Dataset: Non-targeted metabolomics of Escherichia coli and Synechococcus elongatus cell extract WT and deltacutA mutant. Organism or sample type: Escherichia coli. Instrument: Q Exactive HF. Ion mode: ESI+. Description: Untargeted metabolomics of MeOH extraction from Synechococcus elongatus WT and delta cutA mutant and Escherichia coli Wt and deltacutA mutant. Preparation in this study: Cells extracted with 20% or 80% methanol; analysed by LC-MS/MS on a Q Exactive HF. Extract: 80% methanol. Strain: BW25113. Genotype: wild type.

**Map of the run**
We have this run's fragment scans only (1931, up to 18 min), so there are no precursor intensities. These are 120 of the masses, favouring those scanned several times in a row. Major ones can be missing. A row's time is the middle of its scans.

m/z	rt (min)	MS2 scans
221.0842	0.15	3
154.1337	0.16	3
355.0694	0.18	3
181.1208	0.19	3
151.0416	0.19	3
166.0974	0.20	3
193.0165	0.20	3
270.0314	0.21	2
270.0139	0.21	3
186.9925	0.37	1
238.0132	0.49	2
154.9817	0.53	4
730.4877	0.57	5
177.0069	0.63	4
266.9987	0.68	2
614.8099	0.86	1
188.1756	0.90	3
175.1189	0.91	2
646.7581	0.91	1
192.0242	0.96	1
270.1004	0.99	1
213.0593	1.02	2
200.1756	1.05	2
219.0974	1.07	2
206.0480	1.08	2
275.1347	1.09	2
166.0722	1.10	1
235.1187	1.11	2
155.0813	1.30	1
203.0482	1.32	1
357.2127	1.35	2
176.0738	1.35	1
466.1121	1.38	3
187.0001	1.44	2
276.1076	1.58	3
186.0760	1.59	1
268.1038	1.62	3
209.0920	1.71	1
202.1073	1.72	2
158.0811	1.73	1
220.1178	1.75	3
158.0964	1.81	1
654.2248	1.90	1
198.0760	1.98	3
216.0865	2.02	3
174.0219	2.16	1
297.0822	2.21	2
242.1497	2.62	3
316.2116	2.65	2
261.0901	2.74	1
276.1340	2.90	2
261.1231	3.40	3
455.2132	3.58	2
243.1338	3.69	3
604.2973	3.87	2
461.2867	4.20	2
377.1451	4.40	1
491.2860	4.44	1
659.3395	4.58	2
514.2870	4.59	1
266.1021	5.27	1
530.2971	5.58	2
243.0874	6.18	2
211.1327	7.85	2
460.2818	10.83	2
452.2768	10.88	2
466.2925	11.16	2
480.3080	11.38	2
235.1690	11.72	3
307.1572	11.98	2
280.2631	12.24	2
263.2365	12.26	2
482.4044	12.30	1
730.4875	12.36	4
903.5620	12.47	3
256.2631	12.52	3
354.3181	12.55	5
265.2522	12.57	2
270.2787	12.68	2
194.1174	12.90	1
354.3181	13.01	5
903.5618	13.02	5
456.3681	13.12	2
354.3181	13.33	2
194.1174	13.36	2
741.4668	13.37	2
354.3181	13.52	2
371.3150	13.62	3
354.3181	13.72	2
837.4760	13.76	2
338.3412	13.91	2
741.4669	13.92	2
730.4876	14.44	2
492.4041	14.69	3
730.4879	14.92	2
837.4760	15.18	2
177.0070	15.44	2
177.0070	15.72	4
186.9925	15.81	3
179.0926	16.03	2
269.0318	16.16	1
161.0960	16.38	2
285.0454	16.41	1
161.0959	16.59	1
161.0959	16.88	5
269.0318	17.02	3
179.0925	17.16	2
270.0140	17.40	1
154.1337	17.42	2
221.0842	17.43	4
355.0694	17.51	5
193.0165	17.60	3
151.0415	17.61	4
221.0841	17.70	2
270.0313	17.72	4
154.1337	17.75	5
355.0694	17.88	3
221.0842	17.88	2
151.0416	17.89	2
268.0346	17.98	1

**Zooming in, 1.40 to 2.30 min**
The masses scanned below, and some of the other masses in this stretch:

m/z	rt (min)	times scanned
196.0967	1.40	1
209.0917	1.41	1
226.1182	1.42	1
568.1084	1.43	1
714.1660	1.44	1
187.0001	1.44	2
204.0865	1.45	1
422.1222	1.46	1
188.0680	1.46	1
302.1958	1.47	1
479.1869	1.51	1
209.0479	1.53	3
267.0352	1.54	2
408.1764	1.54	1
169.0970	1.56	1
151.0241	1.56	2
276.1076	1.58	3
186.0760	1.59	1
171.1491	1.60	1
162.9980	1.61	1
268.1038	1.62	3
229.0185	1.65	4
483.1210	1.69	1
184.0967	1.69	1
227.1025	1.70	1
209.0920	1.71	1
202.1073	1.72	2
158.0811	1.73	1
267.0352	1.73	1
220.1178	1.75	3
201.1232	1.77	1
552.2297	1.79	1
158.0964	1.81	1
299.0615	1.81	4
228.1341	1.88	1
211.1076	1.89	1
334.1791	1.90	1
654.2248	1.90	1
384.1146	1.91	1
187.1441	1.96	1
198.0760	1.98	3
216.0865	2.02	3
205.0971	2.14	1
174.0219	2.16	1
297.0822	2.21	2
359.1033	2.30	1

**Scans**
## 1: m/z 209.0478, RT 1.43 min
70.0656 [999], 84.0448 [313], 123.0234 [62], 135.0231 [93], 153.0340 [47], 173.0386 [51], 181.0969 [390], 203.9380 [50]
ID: Reads as calcium adduct ion (CaC9H13O3+). This scan alone may not settle the call. Estimated probability 0.70.

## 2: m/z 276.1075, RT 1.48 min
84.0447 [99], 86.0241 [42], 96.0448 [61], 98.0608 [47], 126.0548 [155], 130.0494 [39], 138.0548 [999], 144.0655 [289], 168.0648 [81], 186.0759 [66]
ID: Likely N-Acetylmuramic Acid, CC(=O)NC1C(O)OC(CO)C(O)C1OC(C)C(=O)O (C11H19NO8, [M+H-H2O]+). Estimated probability 0.77. Likely class: Organooxygen compounds.
Structure candidates, most likely first:
  N-Acetylmuramic Acid, CC(=O)NC1C(O)OC(CO)C(O)C1OC(C)C(=O)O as [M+H-H2O]+, p=0.77
  CC(O)=NC1C2OCC(O2)C(O)C1OC(C)C(=O)O as [M+H]+, p=0.13
  none of these, p=0.10
Annotated peaks:
  m/z 186.0759 C8H12NO4+ loss of C3H6O3
  m/z 168.0648 C8H10NO3+
  m/z 144.0655 C6H10NO3+
  m/z 138.0548 C7H8NO2+
  m/z 126.0548 C6H8NO2+
  m/z 98.0608 C5H8NO+
  m/z 96.0448 C5H6NO+
  m/z 86.0241 C3H4NO2+
  m/z 84.0447 C4H6NO+

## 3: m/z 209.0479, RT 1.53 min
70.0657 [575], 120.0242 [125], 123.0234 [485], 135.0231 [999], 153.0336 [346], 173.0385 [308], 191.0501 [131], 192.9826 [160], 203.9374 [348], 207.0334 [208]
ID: Reads as calcium adduct ion (CaC9H13O3+). This scan alone may not settle the call. Estimated probability 0.70.

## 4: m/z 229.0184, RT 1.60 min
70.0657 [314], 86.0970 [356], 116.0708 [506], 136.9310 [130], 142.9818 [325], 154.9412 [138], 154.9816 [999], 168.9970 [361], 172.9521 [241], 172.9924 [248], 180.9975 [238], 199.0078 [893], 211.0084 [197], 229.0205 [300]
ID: Losses from the precursor: H2O to 211.0084, CH2O to 199.0078, C2H4O2 to 168.9970. No confident formula. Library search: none.

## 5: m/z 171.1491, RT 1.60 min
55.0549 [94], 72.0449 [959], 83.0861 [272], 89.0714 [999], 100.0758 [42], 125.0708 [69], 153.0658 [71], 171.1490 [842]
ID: C9H19N2O+; most likely C9H18N2O as [M+H]+. No structure assigned. Estimated probability 0.89.
Structure candidates for C9H18N2O [M+H]+, most likely first:
  3-Cyclohexyl-1,1-dimethylurea, CN(C)C(=O)NC1CCCCC1, p=0.28
  none of these, p=0.72
Annotated peaks:
  m/z 171.1490 precursor
  m/z 100.0758 C5H10NO+ loss of C4H9N
  m/z 89.0714 C3H9N2O+ loss of C6H10
  m/z 83.0861 C6H11+ loss of C3H8N2O
  m/z 72.0449 C3H6NO+ loss of C6H13N
  m/z 55.0549 C4H7+

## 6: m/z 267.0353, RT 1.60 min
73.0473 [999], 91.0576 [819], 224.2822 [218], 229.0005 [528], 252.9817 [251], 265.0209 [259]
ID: Likely siloxane background ion. This scan alone may not settle the call. Estimated probability 0.93.

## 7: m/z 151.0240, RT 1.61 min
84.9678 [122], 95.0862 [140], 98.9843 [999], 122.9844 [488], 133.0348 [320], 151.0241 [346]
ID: Likely inorganic or metal-containing ion. Estimated probability 0.80.

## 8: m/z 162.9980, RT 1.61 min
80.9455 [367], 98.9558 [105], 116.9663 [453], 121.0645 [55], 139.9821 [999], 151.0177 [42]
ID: Likely inorganic or metal-containing ion. Estimated probability 0.80.

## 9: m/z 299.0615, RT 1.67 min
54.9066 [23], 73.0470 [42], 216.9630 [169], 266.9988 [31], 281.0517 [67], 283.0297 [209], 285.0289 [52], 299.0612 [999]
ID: Likely metal adduct ion. Estimated probability 0.52.

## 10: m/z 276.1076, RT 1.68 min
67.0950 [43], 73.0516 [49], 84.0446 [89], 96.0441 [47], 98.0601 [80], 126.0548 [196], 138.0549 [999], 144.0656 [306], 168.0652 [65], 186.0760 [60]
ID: Likely N-Acetylmuramic Acid, CC(=O)NC1C(O)OC(CO)C(O)C1OC(C)C(=O)O (C11H19NO8, [M+H-H2O]+). Estimated probability 0.77. Likely class: Organooxygen compounds.
Structure candidates, most likely first:
  N-Acetylmuramic Acid, CC(=O)NC1C(O)OC(CO)C(O)C1OC(C)C(=O)O as [M+H-H2O]+, p=0.77
  CC(O)=NC1C2OCC(O2)C(O)C1OC(C)C(=O)O as [M+H]+, p=0.13
  none of these, p=0.10
Annotated peaks:
  m/z 186.0760 C8H12NO4+ loss of C3H6O3
  m/z 168.0652 C8H10NO3+
  m/z 144.0656 C6H10NO3+
  m/z 138.0549 C7H8NO2+
  m/z 126.0548 C6H8NO2+
  m/z 98.0601 C5H8NO+
  m/z 96.0441 C5H6NO+
  m/z 84.0446 C4H6NO+

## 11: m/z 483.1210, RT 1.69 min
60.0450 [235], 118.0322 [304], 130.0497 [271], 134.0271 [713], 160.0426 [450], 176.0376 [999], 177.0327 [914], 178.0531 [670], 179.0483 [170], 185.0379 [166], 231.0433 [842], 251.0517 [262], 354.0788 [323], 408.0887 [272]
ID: Losses from the precursor: C2H5NO2 to 408.0887, C5H7NO3 to 354.0788. Fragments with one fitting formula: 130.0497 C5H8NO3+. Ranked ion formulas (unconfirmed): C16H27N4O9S2+ 0.38. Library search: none.

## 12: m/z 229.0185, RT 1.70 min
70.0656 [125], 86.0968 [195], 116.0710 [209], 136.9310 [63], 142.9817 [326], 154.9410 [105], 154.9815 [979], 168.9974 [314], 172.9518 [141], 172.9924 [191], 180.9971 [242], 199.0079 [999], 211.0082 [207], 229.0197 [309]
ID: Losses from the precursor: H2O to 211.0082, CH2O to 199.0079, C2H4O2 to 168.9974. No confident formula. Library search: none.

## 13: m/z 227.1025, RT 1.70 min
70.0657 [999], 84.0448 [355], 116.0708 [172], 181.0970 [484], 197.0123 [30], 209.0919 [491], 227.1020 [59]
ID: [M+H]+, C10H14N2O4, O=C1CCC(C(=O)N2CCCC2C(=O)O)N1, PyroGlu-Pro [level 2]. Belongs to Organic acids and derivatives > Carboxylic acids and derivatives.
Annotated peaks:
  m/z 227.1020 precursor
  m/z 209.0919 C10H13N2O3+ loss of H2O
  m/z 181.0970 C9H13N2O2+ loss of CH2O2
  m/z 116.0708 C5H10NO2+
  m/z 84.0448 C4H6NO+ from *C1CCC(=O)N1
  m/z 70.0657 C4H8N+ pyrrolinium (proline/pyrrolidine immonium)

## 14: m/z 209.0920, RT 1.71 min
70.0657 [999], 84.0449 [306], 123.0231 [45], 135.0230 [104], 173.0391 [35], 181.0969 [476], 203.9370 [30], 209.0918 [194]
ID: Appears at about the same time as scan 13, and the two masses fit one molecule, C10H14N2O4, as [M+H]+ there and [M+H-H2O]+ here. The ion is then C10H13N2O3+.
Structure candidates, most likely first:
  1,7-diazatricyclo[7.3.0.03,7]dodecane-2,6,8-trione, O=C1C2CCC(=O)N2C(=O)C2CCCN12 as [M+H]+, p=0.21
  Cyclo(Pro-Glu), O=C(O)CCC1NC(=O)C2CCCN2C1=O as [M+H-H2O]+, p=0.10
  PyroGlu-Pro, O=C1CCC(C(=O)N2CCCC2C(=O)O)N1 as [M+H-H2O]+, p=0.06
  none of these, p=0.63
Annotated peaks:
  m/z 209.0918 precursor
  m/z 181.0969 C9H13N2O2+ loss of CO
  m/z 84.0449 C4H6NO+
  m/z 70.0657 C4H8N+

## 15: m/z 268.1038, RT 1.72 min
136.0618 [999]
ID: C10H14N5O4+; most likely C10H13N5O4 as [M+H]+. No structure assigned. Estimated probability 0.79.
Structure candidates for C10H13N5O4 [M+H]+, most likely first:
  2-(hydroxymethyl)-5-(2-imino-1H-purin-9-yl)oxolane-3,4-diol, N=c1nc2c(c[nH]1)ncn2C1OC(CO)C(O)C1O, p=0.20
  Adenosine, Nc1ncnc2c1ncn2C1OC(CO)C(O)C1O, p=0.09
  Nc1nncc2c1ncn2C1OC(CO)C(O)C1O, p=0.05
  none of these, p=0.66
Annotated peaks:
  m/z 136.0618 C5H6N5+

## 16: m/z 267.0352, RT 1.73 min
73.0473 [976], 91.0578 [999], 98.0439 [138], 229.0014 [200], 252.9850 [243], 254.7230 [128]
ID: Likely siloxane background ion. This scan alone may not settle the call. Estimated probability 0.93.

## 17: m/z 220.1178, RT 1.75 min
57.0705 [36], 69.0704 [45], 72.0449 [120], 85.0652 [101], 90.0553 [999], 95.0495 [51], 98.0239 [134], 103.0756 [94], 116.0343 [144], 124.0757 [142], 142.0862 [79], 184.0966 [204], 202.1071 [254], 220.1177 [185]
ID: [M+H]+ of pantothenic acid (C9H17NO5); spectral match. C(C)(C)(CO)C(O)C(=O)NCCC(=O)O. Class: Organooxygen compounds.
Annotated peaks:
  m/z 220.1177 precursor
  m/z 202.1071 C9H16NO4+ loss of H2O
  m/z 184.0966 C9H14NO3+ loss of 2 H2O
  m/z 142.0862 C7H12NO2+ loss of C2H6O3
  m/z 124.0757 C7H10NO+
  m/z 116.0343 C4H6NO3+ from *C(=O)NCCC(=O)O
  m/z 103.0756 C5H11O2+ from *C(O)C(C)(C)CO
  m/z 98.0239 C4H4NO2+
  m/z 95.0495 C6H7O+
  m/z 90.0553 C3H8NO2+
  m/z 85.0652 C5H9O+
  m/z 72.0449 C3H6NO+
  m/z 69.0704 C5H9+
  m/z 57.0705 C4H9+

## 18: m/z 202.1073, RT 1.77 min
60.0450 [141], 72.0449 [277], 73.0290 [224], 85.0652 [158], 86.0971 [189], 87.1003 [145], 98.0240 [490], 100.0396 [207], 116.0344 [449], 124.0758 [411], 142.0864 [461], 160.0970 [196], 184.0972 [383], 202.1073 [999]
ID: Comes out with scan 17, and the two masses fit one molecule, C9H17NO5, as [M+H]+ there and [M+H-H2O]+ here. The ion is then C9H16NO4+.
Annotated peaks:
  m/z 202.1073 precursor
  m/z 184.0972 C9H14NO3+ loss of H2O
  m/z 160.0970 C7H14NO3+ loss of C2H2O
  m/z 142.0864 C7H12NO2+ loss of C2H4O2
  m/z 124.0758 C7H10NO+ loss of C2H6O3
  m/z 116.0344 C4H6NO3+ loss of C5H10O
  m/z 100.0396 C4H6NO2+
  m/z 98.0240 C4H4NO2+
  m/z 86.0971 C5H12N+
  m/z 85.0652 C5H9O+
  m/z 73.0290 C3H5O2+
  m/z 72.0449 C3H6NO+
  m/z 60.0450 C2H6NO+

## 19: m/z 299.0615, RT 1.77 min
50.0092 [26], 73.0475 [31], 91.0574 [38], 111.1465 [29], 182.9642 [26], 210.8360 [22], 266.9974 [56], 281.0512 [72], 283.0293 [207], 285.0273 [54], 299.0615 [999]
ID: Likely metal adduct ion. Estimated probability 0.52.

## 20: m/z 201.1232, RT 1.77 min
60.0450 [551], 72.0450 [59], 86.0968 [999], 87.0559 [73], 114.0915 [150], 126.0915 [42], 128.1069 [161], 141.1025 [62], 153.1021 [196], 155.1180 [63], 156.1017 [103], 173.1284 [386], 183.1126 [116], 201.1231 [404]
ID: C9H17N2O3+; most likely C9H16N2O3 as [M+H]+. No structure assigned. Estimated probability 0.90. Likely class: Carboxylic acids and derivatives.
Annotated peaks:
  m/z 201.1231 precursor
  m/z 183.1126 C9H15N2O2+ loss of H2O
  m/z 173.1284 C8H17N2O2+ loss of CO
  m/z 156.1017 C8H14NO2+ loss of CH3NO
  m/z 155.1180 C8H15N2O+ loss of CH2O2
  m/z 153.1021 C8H13N2O+ loss of CH4O2
  m/z 141.1025 C7H13N2O+ loss of C2H4O2
  m/z 128.1069 C7H14NO+ loss of C2H3NO2
  m/z 126.0915 C7H12NO+ loss of C2H5NO2
  m/z 114.0915 C6H12NO+ loss of C3H5NO2
  m/z 87.0559 C3H7N2O+
  m/z 86.0968 C5H12N+
  m/z 72.0450 C3H6NO+
  m/z 60.0450 C2H6NO+

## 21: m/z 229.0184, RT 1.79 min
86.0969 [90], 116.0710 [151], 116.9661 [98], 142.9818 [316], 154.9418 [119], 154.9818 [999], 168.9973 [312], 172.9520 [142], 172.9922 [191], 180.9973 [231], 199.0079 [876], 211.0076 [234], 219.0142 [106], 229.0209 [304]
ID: Losses from the precursor: H2O to 211.0076, CH2O to 199.0079, C2H4O2 to 168.9973. No confident formula. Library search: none.

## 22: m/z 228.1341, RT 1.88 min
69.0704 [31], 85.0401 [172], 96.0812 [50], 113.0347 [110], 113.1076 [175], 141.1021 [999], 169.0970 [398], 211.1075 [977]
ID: C10H18N3O3+; most likely C10H17N3O3 as [M+H]+. No structure assigned. Estimated probability 0.90. Likely class: Carboxylic acids and derivatives.
Structure candidates for C10H17N3O3 [M+H]+, most likely first:
  Cordycedipeptide A, CCC(C)C1NC(=O)C(CC(N)=O)NC1=O, p=0.39
  CC(C)CC1NC(=O)C(CC(N)=O)NC1=O, p=0.20
  none of these, p=0.41
Annotated peaks:
  m/z 211.1075 C10H15N2O3+ loss of NH3
  m/z 169.0970 C8H13N2O2+ loss of C2H5NO
  m/z 141.1021 C7H13N2O+ loss of C3H5NO2
  m/z 113.1076 C6H13N2+
  m/z 113.0347 C4H5N2O2+
  m/z 96.0812 C6H10N+
  m/z 85.0401 C3H5N2O+

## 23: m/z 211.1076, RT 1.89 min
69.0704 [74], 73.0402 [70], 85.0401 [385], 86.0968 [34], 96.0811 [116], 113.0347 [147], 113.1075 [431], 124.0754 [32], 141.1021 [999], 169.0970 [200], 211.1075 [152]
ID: Appears at about the same time as scan 22, and together they fit one molecule, C10H17N3O3, as [M+H]+ there and [M+H-NH3]+ here. So this ion is probably C10H15N2O3+.
Annotated peaks:
  m/z 211.1075 precursor
  m/z 169.0970 C8H13N2O2+ loss of C2H2O
  m/z 141.1021 C7H13N2O+ loss of C3H2O2
  m/z 113.1075 C6H13N2+ loss of C4H2O3
  m/z 113.0347 C4H5N2O2+ loss of C6H10O
  m/z 96.0811 C6H10N+
  m/z 85.0401 C3H5N2O+
  m/z 73.0402 C2H5N2O+
  m/z 69.0704 C5H9+

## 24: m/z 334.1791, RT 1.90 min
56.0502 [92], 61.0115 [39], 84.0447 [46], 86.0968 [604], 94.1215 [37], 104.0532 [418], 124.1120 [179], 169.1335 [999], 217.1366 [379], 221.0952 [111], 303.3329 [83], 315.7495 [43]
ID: C14H28N3O4S+; most likely C14H27N3O4S as [M+H]+. No structure assigned. Estimated probability 0.98.
Structure candidates for C14H27N3O4S [M+H]+, most likely first:
  Leu-Met-Ala, CSCCC(NC(=O)C(N)CC(C)C)C(=O)NC(C)C(=O)O, p=0.10
  none of these, p=0.90
Annotated peaks:
  m/z 221.0952 C8H17N2O3S+
  m/z 217.1366 C10H21N2OS+
  m/z 169.1335 C9H17N2O+
  m/z 124.1120 C8H14N+
  m/z 104.0532 C4H10NS+
  m/z 86.0968 C5H12N+
  m/z 84.0447 C4H6NO+
  m/z 56.0502 C3H6N+

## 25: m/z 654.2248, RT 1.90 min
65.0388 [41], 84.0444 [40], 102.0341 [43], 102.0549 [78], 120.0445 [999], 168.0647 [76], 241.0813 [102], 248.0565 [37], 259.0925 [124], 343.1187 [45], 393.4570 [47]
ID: C27H36N5O14+; most likely C27H35N5O14 as [M+H]+. No structure assigned. Estimated probability 0.92. Likely class: Carboxylic acids and derivatives.
Structure candidates for C27H35N5O14 [M+H]+, most likely first:
  Nc1ccc(C(=O)NC(CCC(=O)NC(CCC(=O)NC(CCC(=O)NC(CCC(=O)O)C(=O)O)C(=O)O)C(=O)O)C(=O)O)cc1 (in silico), p=0.22
  none of these, p=0.78
Annotated peaks:
  m/z 259.0925 C10H15N2O6+
  m/z 241.0813 C10H13N2O5+
  m/z 120.0445 C7H6NO+
  m/z 102.0549 C4H8NO2+
  m/z 102.0341 C7H4N+
  m/z 84.0444 C4H6NO+
  m/z 65.0388 C5H5+

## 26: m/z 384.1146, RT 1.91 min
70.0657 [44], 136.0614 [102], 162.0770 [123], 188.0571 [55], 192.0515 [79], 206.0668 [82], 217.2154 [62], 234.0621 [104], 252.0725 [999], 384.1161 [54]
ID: Putatively S-N6-succinyladenosine (C14H17N5O8, [M+H]+): O=C(O)CC(Nc1ncnc2c1ncn2C1OC(CO)C(O)C1O)C(=O)O. Compound class: Purine nucleosides.
Annotated peaks:
  m/z 384.1161 precursor
  m/z 252.0725 C9H10N5O4+ from *n1cnc2c(NC(CC(=O)O)C(=O)O)ncnc21
  m/z 234.0621 C9H8N5O3+
  m/z 192.0515 C7H6N5O2+
  m/z 188.0571 C8H6N5O+

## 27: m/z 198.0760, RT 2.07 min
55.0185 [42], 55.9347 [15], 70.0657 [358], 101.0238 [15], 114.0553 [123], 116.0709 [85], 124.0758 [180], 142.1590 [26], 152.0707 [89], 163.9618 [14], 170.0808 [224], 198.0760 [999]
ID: Likely Succinyl-L-proline, O=C(O)CCC(=O)N1CCCC1C(=O)O (C9H13NO5, [M+H-H2O]+). Estimated probability 0.80. Likely class: Carboxylic acids and derivatives.
Structure candidates for C9H13NO5 [M+H-H2O]+, most likely first:
  Succinyl-L-proline, O=C(O)CCC(=O)N1CCCC1C(=O)O, p=0.80
  none of these, p=0.20
Annotated peaks:
  m/z 198.0760 precursor
  m/z 170.0808 C8H12NO3+ loss of CO
  m/z 152.0707 C8H10NO2+ loss of CH2O2
  m/z 124.0758 C7H10NO+ loss of C2H2O3
  m/z 116.0709 C5H10NO2+ from *N1CCCC1C(=O)O
  m/z 114.0553 C5H8NO2+ from *N1CCCC1C(=O)O
  m/z 101.0238 C4H5O3+ from *C(=O)CCC(=O)O
  m/z 70.0657 C4H8N+ pyrrolinium (proline/pyrrolidine immonium)
  m/z 55.0185 C3H3O+

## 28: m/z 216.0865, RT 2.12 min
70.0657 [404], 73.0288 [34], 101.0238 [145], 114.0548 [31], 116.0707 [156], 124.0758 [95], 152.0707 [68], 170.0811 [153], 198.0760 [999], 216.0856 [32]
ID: Elutes with scan 27, and together they fit one molecule, C9H13NO5, as [M+H-H2O]+ there and [M+H]+ here. Likely Succinyl-L-proline, O=C(O)CCC(=O)N1CCCC1C(=O)O (C9H13NO5, [M+H]+). Estimated probability 0.78. Likely class: Carboxylic acids and derivatives.
Structure candidates for C9H13NO5 [M+H]+, most likely first:
  Succinyl-L-proline, O=C(O)CCC(=O)N1CCCC1C(=O)O, p=0.78
  none of these, p=0.22
Annotated peaks:
  m/z 216.0856 precursor
  m/z 198.0760 C9H12NO4+ loss of H2O
  m/z 170.0811 C8H12NO3+ loss of CH2O2
  m/z 152.0707 C8H10NO2+ loss of CH2O2 + H2O
  m/z 124.0758 C7H10NO+ loss of C2H4O4
  m/z 116.0707 C5H10NO2+ from *N1CCCC1C(=O)O
  m/z 101.0238 C4H5O3+ from *C(=O)CCC(=O)O
  m/z 70.0657 C4H8N+ pyrrolinium (proline/pyrrolidine immonium)

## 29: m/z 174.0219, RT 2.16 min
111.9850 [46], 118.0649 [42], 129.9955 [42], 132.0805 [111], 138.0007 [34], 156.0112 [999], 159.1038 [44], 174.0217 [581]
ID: Tentatively 2-(1-hydroxyethyl)-1,3-thiazole-4-carboxylic acid, CC(O)c1nc(C(=O)O)cs1 (C6H7NO3S, [M+H]+). Estimated probability 0.69. Likely class: Azoles.
Structure candidates for C6H7NO3S [M+H]+, most likely first:
  2-(1-hydroxyethyl)-1,3-thiazole-4-carboxylic acid, CC(O)c1nc(C(=O)O)cs1, p=0.69
  none of these, p=0.31
Annotated peaks:
  m/z 174.0217 precursor
  m/z 156.0112 C6H6NO2S+ loss of H2O
  m/z 129.9955 C4H4NO2S+ loss of C2H4O
  m/z 111.9850 C4H2NOS+ loss of C2H6O2

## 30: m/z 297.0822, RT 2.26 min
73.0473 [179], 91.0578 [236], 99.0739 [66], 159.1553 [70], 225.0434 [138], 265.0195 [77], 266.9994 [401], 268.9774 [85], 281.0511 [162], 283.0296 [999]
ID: Reads as iron adduct ion (FeC10H25O4S+). Estimated probability 0.68.

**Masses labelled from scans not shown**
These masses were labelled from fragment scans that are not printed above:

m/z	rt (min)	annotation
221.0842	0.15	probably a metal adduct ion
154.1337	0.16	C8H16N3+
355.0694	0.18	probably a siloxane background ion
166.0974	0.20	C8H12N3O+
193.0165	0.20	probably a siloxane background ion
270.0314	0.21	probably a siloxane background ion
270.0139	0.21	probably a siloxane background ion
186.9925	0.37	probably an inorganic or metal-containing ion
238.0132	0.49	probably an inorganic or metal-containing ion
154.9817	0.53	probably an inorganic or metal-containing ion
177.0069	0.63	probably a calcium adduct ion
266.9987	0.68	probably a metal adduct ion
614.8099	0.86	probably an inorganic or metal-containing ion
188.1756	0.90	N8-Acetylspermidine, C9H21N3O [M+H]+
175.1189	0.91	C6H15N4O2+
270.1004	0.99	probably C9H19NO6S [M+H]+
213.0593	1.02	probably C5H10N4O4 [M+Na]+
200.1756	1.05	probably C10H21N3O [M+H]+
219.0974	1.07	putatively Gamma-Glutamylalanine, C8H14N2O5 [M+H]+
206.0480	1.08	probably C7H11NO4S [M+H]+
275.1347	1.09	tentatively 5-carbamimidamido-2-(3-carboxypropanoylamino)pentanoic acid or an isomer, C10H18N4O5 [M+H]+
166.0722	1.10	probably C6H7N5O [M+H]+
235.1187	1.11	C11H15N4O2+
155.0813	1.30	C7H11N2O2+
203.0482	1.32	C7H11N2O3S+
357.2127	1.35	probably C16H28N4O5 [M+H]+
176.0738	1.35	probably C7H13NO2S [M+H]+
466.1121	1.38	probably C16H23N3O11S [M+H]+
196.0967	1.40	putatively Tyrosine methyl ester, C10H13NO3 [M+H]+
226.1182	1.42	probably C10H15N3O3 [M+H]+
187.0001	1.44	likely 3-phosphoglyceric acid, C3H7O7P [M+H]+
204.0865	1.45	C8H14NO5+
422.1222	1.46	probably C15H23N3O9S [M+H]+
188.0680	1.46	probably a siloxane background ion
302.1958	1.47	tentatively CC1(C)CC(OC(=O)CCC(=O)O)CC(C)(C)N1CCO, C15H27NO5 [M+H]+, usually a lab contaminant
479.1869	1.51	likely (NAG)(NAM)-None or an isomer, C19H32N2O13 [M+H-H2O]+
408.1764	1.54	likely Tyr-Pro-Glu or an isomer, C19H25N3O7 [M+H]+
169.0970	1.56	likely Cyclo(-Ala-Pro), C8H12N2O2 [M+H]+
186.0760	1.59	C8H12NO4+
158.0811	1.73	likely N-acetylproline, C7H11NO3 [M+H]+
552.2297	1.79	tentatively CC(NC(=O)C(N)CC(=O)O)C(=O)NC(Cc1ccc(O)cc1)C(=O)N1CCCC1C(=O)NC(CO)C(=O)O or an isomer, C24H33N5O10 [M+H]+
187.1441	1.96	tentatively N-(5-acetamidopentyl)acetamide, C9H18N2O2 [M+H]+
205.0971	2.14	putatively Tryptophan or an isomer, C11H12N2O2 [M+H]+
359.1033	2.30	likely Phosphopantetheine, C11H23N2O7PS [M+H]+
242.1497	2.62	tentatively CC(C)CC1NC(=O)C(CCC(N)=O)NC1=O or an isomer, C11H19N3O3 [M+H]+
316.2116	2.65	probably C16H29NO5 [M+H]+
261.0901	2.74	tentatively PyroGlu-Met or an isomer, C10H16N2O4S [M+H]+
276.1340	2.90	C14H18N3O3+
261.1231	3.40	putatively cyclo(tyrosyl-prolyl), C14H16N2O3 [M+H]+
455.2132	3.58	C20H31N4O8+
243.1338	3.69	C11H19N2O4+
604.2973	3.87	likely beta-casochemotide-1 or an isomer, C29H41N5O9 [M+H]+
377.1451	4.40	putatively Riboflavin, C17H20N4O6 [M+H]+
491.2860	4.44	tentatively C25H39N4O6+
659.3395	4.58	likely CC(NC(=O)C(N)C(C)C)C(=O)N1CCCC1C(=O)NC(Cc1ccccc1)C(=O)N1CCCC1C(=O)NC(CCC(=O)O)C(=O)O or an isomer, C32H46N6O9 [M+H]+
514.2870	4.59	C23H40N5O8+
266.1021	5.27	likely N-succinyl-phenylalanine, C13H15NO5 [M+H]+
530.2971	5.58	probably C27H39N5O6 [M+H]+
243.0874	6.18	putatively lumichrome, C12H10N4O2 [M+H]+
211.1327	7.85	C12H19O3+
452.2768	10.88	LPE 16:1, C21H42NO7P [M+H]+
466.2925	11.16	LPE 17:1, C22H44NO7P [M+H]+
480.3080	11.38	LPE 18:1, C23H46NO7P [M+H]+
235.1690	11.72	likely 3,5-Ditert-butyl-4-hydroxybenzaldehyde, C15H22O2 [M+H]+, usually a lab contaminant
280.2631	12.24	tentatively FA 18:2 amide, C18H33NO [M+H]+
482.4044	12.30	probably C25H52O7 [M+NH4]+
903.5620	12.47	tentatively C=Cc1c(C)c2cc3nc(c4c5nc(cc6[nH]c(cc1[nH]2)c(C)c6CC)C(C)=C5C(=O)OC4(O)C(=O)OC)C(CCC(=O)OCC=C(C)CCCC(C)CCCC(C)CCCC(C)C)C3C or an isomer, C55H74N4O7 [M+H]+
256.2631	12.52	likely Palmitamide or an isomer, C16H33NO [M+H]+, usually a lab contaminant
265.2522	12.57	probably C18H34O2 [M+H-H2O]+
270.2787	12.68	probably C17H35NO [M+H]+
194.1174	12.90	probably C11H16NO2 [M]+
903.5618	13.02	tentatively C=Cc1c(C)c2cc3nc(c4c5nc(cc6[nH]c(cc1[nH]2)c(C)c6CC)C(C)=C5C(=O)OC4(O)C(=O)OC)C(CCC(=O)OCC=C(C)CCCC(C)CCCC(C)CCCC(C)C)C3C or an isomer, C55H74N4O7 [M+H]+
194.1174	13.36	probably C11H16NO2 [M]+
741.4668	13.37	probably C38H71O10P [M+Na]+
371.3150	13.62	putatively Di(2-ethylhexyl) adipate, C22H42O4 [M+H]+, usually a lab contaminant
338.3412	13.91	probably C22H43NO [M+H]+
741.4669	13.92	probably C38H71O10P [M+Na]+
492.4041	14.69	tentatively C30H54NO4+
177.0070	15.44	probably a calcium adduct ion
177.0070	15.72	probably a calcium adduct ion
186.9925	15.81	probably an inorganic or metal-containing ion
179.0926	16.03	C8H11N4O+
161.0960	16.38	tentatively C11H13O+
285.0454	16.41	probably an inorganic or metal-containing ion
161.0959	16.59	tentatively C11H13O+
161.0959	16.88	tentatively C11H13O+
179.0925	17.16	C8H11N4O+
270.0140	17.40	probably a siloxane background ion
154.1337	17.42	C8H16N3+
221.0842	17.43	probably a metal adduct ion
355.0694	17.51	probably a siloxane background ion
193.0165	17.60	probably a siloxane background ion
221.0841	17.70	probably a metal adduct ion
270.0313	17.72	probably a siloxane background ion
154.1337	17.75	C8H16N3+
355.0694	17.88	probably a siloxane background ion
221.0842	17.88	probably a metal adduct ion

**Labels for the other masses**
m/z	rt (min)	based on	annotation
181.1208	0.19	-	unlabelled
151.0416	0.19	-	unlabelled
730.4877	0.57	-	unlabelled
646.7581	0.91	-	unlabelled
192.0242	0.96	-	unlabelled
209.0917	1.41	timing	probably [M+H-NH3]+ of the molecule that gives 226.1182 (C10H15N3O3)
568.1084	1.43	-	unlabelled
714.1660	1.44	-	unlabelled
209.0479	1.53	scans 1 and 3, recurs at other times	probably a calcium adduct ion (perhaps background, or a peak's tail)
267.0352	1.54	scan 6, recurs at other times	probably a siloxane background ion (perhaps background, or a peak's tail)
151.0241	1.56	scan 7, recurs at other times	probably an inorganic or metal-containing ion (perhaps background, or a peak's tail)
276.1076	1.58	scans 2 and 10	likely N-Acetylmuramic Acid, C11H19NO8 [M+H-H2O]+
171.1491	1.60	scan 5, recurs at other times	probably C9H18N2O [M+H]+ (perhaps background, or a peak's tail)
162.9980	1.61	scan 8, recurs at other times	probably an inorganic or metal-containing ion (perhaps background, or a peak's tail)
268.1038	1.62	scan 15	probably C10H13N5O4 [M+H]+
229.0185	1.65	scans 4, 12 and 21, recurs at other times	unlabelled (perhaps background, or a peak's tail)
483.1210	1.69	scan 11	unlabelled
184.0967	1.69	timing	probably [M+H-2H2O]+ of the molecule that gives 220.1178 (putatively pantothenic acid)
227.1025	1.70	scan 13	putatively PyroGlu-Pro, C10H14N2O4 [M+H]+
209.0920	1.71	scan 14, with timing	probably [M+H-H2O]+ of the molecule that gives 227.1025 (putatively PyroGlu-Pro)
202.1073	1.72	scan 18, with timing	probably [M+H-H2O]+ of the molecule that gives 220.1178 (putatively pantothenic acid)
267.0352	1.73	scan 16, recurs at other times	probably a siloxane background ion (perhaps background, or a peak's tail)
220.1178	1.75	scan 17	putatively pantothenic acid, C9H17NO5 [M+H]+
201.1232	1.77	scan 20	probably C9H16N2O3 [M+H]+
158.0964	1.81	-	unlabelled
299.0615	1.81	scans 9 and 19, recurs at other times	probably a metal adduct ion (perhaps background, or a peak's tail)
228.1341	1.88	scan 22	probably C10H17N3O3 [M+H]+
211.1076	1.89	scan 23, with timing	probably [M+H-NH3]+ of the molecule that gives 228.1341 (C10H17N3O3)
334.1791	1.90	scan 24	probably C14H27N3O4S [M+H]+
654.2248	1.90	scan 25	probably C27H35N5O14 [M+H]+
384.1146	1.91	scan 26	putatively S-N6-succinyladenosine, C14H17N5O8 [M+H]+
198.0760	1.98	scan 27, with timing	probably [M+H-H2O]+ of the molecule that gives 216.0865 (likely Succinyl-L-proline)
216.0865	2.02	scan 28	likely Succinyl-L-proline, C9H13NO5 [M+H]+
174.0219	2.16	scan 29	tentatively 2-(1-hydroxyethyl)-1,3-thiazole-4-carboxylic acid, C6H7NO3S [M+H]+
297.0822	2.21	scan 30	probably an iron adduct ion
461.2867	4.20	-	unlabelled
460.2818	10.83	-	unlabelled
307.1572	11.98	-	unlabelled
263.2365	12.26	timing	probably [M+H-NH3]+ of the molecule that gives 280.2631 (tentatively FA 18:2 amide)
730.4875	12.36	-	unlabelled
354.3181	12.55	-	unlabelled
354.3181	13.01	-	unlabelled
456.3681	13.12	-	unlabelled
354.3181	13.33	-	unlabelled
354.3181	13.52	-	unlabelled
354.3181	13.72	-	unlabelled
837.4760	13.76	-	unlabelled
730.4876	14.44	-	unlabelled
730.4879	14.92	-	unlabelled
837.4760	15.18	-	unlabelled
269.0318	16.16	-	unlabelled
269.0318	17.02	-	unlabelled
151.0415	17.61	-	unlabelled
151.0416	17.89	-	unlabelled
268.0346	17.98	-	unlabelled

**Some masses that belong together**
- At 1.42 min, 2 masses probably come from one molecule, C10H15N3O3: 226.1182 [M+H]+ and 209.0917 [M+H-NH3]+.
- At 1.70 min, 2 masses probably come from one molecule, putatively PyroGlu-Pro (C10H14N2O4): 227.1025 [M+H]+ and 209.0920 [M+H-H2O]+.
- At 1.75 min, 3 masses probably come from one molecule, putatively pantothenic acid (C9H17NO5): 220.1178 [M+H]+, 202.1073 [M+H-H2O]+ and 184.0967 [M+H-2H2O]+.
- At 1.88 min, 2 masses probably come from one molecule, C10H17N3O3: 228.1341 [M+H]+ and 211.1076 [M+H-NH3]+.
- At 2.02 min, 2 masses probably come from one molecule, likely Succinyl-L-proline (C9H13NO5): 216.0865 [M+H]+ and 198.0760 [M+H-H2O]+.
- At 12.24 min, 2 masses probably come from one molecule, tentatively FA 18:2 amide (C18H33NO): 280.2631 [M+H]+ and 263.2365 [M+H-NH3]+.